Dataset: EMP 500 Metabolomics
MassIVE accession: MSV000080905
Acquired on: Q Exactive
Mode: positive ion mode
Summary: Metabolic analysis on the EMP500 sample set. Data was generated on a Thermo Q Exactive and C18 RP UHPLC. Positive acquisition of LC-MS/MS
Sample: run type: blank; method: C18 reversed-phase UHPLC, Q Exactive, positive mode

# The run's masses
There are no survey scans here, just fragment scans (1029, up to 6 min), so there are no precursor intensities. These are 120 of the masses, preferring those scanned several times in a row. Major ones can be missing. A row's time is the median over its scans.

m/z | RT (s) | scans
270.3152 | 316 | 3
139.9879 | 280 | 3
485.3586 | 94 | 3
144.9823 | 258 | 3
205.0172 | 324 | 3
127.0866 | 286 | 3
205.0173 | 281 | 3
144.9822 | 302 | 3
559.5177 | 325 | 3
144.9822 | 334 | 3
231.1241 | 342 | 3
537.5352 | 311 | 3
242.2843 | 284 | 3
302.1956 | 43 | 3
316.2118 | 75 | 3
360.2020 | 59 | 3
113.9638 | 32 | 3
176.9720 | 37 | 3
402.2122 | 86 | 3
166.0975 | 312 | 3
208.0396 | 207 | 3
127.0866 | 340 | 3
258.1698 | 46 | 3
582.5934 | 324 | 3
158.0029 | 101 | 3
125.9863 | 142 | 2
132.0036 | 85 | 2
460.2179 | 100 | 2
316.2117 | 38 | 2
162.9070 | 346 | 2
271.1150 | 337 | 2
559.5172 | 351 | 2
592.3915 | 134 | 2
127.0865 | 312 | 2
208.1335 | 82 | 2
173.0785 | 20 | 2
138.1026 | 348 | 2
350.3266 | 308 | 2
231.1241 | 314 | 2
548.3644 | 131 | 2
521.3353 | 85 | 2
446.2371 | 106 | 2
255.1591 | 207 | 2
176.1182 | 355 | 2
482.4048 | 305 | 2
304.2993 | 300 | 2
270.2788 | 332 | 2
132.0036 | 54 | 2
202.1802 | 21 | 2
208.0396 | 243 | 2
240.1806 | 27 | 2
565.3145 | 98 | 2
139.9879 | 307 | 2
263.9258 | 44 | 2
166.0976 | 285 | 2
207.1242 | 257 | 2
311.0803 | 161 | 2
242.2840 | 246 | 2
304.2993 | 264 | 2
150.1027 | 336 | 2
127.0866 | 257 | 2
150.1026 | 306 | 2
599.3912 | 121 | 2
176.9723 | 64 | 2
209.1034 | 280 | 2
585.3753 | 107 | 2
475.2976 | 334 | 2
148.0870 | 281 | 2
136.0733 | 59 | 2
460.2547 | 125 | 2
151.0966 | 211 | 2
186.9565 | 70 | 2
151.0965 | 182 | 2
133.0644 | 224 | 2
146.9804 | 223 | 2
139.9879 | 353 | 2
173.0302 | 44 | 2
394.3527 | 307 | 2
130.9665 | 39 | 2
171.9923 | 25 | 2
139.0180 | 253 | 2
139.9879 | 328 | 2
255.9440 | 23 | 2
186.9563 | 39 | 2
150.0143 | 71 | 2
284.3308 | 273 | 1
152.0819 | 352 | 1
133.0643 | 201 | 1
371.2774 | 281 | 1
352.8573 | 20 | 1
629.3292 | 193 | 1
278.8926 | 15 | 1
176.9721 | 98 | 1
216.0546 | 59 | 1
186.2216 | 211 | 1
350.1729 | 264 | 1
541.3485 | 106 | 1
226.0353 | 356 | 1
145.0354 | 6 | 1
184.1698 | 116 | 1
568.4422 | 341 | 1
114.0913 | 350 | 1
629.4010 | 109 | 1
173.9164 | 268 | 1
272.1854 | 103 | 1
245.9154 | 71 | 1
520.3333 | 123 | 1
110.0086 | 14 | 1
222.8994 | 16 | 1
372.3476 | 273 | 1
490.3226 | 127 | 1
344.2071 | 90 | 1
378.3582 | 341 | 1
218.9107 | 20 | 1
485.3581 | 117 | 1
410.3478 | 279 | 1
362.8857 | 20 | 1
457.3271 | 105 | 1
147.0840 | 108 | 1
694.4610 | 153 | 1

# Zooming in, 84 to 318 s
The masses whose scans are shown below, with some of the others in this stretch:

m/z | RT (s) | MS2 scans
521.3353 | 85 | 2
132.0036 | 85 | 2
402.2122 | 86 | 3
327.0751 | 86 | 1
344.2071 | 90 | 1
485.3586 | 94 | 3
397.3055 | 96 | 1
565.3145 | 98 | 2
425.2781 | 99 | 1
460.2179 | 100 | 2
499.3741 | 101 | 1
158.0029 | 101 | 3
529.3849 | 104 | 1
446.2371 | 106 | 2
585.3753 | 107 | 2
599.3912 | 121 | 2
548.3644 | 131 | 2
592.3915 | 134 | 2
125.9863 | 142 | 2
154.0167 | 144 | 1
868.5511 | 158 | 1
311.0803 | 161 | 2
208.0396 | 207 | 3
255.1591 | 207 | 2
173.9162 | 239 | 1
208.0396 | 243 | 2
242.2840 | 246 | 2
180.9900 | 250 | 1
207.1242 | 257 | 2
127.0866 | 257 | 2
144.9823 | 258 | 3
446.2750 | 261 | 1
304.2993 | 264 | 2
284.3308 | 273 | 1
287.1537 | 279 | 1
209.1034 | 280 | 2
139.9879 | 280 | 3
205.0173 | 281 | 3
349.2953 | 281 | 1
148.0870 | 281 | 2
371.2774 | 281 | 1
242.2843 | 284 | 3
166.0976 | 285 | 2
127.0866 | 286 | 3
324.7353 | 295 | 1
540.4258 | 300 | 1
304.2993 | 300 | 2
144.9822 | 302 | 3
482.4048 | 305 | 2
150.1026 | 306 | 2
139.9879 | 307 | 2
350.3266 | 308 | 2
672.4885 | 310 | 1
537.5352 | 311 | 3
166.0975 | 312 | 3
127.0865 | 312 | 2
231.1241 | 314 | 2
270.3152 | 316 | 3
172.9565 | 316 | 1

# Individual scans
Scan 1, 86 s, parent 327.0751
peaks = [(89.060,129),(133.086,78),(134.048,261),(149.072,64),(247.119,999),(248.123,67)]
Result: Ion formula probably C12H15N4O5S+.
Annotated peaks:
  247.119 C12H15N4O2+ loss of SO3
  149.072 C8H9N2O+ loss of C4H6N2O4S
  134.048 C7H6N2O+•
  89.060 C4H9O2+

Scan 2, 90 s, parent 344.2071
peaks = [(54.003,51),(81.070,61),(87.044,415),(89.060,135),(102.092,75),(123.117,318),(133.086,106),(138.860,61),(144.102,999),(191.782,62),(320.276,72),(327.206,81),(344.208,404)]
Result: Ion formula probably C17H30NO6+.
Chance of each structure for C17H29NO6 [M+H]+:
  CC(=O)OCCN1C(C)(C)CC(OC(=O)CCC(=O)O)CC1(C)C (in silico): 13%
  something else: 87%
Annotated peaks:
  344.208 C17H30NO6+ precursor
  144.102 C7H14NO2+
  133.086 C6H13O3+
  123.117 C9H15+
  102.092 C5H12NO+
  89.060 C4H9O2+
  87.044 C4H7O2+
  81.070 C6H9+

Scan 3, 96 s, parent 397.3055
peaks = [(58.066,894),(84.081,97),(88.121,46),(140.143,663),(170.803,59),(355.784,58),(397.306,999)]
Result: C22H41N2O4+; most likely C22H40N2O4 as [M+H]+. No structure assigned. Class: Fatty Acyls.
Chance of each structure for C22H40N2O4 [M+H]+:
  bis(2,2,6,6-tetramethylpiperidin-4-yl) butanedioate, CC1(C)CC(OC(=O)CCC(=O)OC2CC(C)(C)NC(C)(C)C2)CC(C)(C)N1: 22%
  CC(C(=O)OC1CC(C)(C)NC(C)(C)C1)C(=O)OC1CC(C)(C)NC(C)(C)C1: 7%
  CC1(C)CC(OC(=O)C(CC(=O)O)C2CC(C)(C)NC(C)(C)C2)CC(C)(C)N1: 4%
  something else: 67%
Annotated peaks:
  397.306 C22H41N2O4+ precursor
  140.143 C9H18N+
  84.081 C5H10N+
  58.066 C3H8N+

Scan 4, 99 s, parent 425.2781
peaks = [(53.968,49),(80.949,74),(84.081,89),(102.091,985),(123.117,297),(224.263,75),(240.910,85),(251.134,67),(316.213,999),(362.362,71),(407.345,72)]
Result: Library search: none. No confident formula. Small ions: 123.117 C9H15+, 84.081 C5H10N+.

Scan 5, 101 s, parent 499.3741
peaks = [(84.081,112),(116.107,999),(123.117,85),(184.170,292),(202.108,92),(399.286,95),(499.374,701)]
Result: C27H51N2O6+; most likely C27H50N2O6 as [M+H]+. No structure assigned.
Annotated peaks:
  499.374 C27H51N2O6+ precursor
  399.286 C21H39N2O5+ loss of C6H12O
  202.108 C9H16NO4+
  184.170 C11H22NO+
  123.117 C9H15+
  116.107 C6H14NO+
  84.081 C5H10N+

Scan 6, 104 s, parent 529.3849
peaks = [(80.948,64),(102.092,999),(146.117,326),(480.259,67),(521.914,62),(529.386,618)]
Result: Ion formula probably C28H53N2O7+.
Chance of each structure for C28H52N2O7 [M+H]+:
  CCOCCNCC(=O)C(CCC(=O)O)NC(=O)CCCCCCCCCCCCCCCCC(=O)O: 13%
  CCC1OC(=O)C(C)C(=O)C(C)C(C)C(C)(OC)CC(C)C(=NCOCCN(C)C)C(C)C(O)C1(C)O: 4%
  something else: 83%
Annotated peaks:
  529.386 C28H53N2O7+ precursor
  146.117 C7H16NO2+
  102.092 C5H12NO+

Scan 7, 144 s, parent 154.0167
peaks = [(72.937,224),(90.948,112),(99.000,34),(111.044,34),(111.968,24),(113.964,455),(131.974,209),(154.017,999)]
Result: Reads as inorganic or metal-containing ion.

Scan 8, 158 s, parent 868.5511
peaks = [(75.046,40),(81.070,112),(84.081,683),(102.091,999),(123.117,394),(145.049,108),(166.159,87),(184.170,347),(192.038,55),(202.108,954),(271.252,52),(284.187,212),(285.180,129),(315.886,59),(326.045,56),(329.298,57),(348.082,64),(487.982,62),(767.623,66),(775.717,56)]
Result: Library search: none. No confident formula. Small ions: 166.159 C11H20N+, 123.117 C9H15+, 84.081 C5H10N+, 81.070 C6H9+.

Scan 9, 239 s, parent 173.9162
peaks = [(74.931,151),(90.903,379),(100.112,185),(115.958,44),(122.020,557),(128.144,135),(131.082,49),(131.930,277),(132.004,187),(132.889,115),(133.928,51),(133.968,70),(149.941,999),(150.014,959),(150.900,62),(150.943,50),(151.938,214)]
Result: Reads as inorganic or metal-containing ion.

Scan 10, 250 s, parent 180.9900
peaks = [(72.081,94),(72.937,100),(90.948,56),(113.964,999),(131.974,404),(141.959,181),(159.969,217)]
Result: Reads as inorganic or metal-containing ion.

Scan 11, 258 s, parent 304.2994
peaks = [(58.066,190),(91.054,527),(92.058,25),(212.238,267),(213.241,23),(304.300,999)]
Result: Composition C21H38N+; not identified further. Class: Benzene and substituted derivatives.
Annotated peaks:
  304.300 C21H38N+ precursor
  212.238 C14H30N+ loss of C7H8
  91.054 C7H7+
  58.066 C3H8N+

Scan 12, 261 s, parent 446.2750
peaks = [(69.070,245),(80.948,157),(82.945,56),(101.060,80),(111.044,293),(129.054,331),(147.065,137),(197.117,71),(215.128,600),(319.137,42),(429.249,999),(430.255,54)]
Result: Composition C22H40NO8+; not identified further.
Annotated peaks:
  429.249 C22H37O8+ loss of NH3
  215.128 C11H19O4+
  197.117 C11H17O3+
  147.065 C6H11O4+
  129.054 C6H9O3+
  111.044 C6H7O2+
  101.060 C5H9O2+
  69.070 C5H9+

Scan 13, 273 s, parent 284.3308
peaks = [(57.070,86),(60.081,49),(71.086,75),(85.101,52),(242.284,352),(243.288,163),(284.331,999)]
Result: Composition C19H42N+; not identified further. Class: Organonitrogen compounds.
Annotated peaks:
  284.331 C19H42N+ precursor
  242.284 C16H36N+ loss of C3H6
  85.101 C6H13+ loss of C13H29N
  71.086 C5H11+
  60.081 C3H10N+
  57.070 C4H9+

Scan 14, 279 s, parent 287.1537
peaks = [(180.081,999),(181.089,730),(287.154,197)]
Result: C20H19N2+; most likely C20H18N2 as [M+H]+. No structure assigned.
Annotated peaks:
  287.154 C20H19N2+ precursor
  181.089 C13H11N+•
  180.081 C13H10N+ loss of C7H9N

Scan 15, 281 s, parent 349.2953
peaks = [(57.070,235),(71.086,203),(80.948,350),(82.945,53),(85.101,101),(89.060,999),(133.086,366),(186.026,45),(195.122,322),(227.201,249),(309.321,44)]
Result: Tentatively 2-[2-[2-(2-undecoxyethoxy)ethoxy]ethoxy]ethanol, CCCCCCCCCCCOCCOCCOCCOCCO or a related isomer (C19H40O5, [M+H]+). Class: Organooxygen compounds.
Annotated peaks:
  195.122 C8H19O5+ loss of C11H22
  85.101 C6H13+
  71.086 C5H11+
  57.070 C4H9+

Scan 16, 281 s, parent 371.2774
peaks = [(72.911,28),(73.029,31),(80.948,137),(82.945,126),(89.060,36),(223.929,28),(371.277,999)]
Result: Appears at about the same time as scan 15, and together they fit one molecule, C19H40O5, as [M+H]+ there and [M+Na]+ here. So this ion is probably C19H40NaO5+.

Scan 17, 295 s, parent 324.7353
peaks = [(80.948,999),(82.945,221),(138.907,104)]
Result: Reads as inorganic or metal-containing ion.

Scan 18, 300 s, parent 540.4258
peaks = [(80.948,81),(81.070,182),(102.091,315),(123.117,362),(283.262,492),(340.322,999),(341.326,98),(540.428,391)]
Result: C31H58NO6+; most likely C31H57NO6 as [M+H]+. No structure assigned. Class: Fatty Acyls.
Chance of each structure for C31H57NO6 [M+H]+:
  CCCCCCCCCCCCCCCC(=O)OCCN1C(C)(C)CC(OC(=O)CCC(=O)O)CC1(C)C (in silico): 23%
  something else: 77%
Annotated peaks:
  540.428 C31H58NO6+ precursor
  340.322 C21H42NO2+
  283.262 C18H35O2+
  123.117 C9H15+
  102.091 C5H12NO+
  81.070 C6H9+

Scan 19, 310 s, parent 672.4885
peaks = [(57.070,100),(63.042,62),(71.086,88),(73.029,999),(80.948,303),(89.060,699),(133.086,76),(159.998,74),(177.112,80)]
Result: C33H70NO12+; most likely C33H66O12 as [M+NH4]+. No structure assigned.
Annotated peaks:
  177.112 C8H17O4+
  133.086 C6H13O3+
  89.060 C4H9O2+
  73.029 C3H5O2+
  71.086 C5H11+
  57.070 C4H9+

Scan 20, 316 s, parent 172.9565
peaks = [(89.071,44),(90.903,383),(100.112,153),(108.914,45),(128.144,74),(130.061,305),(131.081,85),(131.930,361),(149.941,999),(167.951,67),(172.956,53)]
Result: Reads as inorganic or metal-containing ion.

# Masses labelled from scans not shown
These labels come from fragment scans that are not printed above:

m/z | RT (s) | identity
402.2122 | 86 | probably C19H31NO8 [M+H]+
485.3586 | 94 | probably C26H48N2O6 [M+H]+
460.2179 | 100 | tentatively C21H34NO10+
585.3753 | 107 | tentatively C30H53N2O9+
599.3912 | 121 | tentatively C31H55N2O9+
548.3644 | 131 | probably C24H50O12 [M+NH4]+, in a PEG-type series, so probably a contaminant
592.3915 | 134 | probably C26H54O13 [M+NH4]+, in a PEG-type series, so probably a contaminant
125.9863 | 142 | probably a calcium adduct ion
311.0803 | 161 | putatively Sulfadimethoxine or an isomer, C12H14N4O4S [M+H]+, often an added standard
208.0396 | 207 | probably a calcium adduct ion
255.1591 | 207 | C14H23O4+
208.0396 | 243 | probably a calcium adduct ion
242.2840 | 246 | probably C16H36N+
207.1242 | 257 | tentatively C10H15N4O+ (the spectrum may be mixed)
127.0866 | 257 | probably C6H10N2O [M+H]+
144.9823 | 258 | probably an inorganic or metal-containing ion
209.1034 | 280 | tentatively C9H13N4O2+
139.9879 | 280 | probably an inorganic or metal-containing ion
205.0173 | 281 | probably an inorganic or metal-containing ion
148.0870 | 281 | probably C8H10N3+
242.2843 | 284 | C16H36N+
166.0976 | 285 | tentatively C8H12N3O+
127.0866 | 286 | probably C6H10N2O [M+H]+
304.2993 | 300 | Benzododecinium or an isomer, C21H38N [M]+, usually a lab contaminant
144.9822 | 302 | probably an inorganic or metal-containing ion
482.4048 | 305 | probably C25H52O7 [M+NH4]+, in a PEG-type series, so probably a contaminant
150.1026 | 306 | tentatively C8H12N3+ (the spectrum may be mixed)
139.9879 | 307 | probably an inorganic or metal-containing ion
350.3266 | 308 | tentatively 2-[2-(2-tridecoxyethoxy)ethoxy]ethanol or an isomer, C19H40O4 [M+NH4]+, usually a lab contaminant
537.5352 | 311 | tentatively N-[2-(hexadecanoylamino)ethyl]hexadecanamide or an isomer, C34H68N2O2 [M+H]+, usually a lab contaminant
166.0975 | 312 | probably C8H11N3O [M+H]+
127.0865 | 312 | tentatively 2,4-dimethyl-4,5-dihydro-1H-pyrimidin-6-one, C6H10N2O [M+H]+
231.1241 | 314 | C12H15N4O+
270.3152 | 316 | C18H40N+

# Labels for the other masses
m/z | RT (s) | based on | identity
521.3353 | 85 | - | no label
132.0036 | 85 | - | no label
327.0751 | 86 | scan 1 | tentatively C12H15N4O5S+
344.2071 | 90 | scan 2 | tentatively C17H30NO6+
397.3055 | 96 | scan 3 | probably C22H40N2O4 [M+H]+
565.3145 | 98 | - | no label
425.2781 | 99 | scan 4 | no label
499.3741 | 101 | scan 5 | probably C27H50N2O6 [M+H]+
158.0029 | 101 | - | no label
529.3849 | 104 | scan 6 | tentatively C28H53N2O7+
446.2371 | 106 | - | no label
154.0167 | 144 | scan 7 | probably an inorganic or metal-containing ion
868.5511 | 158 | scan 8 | no label
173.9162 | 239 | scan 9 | probably an inorganic or metal-containing ion
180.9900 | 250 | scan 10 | probably an inorganic or metal-containing ion
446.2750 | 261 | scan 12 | C22H40NO8+
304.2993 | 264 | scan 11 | C21H38N+
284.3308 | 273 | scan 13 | C19H42N+
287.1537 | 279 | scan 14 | probably C20H18N2 [M+H]+
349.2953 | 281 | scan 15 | tentatively 2-[2-[2-(2-undecoxyethoxy)ethoxy]ethoxy]ethanol or an isomer, C19H40O5 [M+H]+, usually a lab contaminant
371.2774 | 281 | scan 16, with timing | probably [M+Na]+ of the molecule that gives 349.2953 (C19H40O5), usually a lab contaminant
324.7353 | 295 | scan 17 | probably an inorganic or metal-containing ion
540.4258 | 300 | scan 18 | probably C31H57NO6 [M+H]+
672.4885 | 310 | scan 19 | probably C33H66O12 [M+NH4]+, in a PEG-type series, so probably a contaminant
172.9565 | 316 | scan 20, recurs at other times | probably an inorganic or metal-containing ion (perhaps background, or a peak's tail)

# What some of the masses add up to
- At 281 s, 2 masses probably come from one molecule, tentatively 2-[2-[2-(2-undecoxyethoxy)ethoxy]ethoxy]ethanol or an isomer (C19H40O5), usually a lab contaminant: 349.2953 [M+H]+ and 371.2774 [M+Na]+.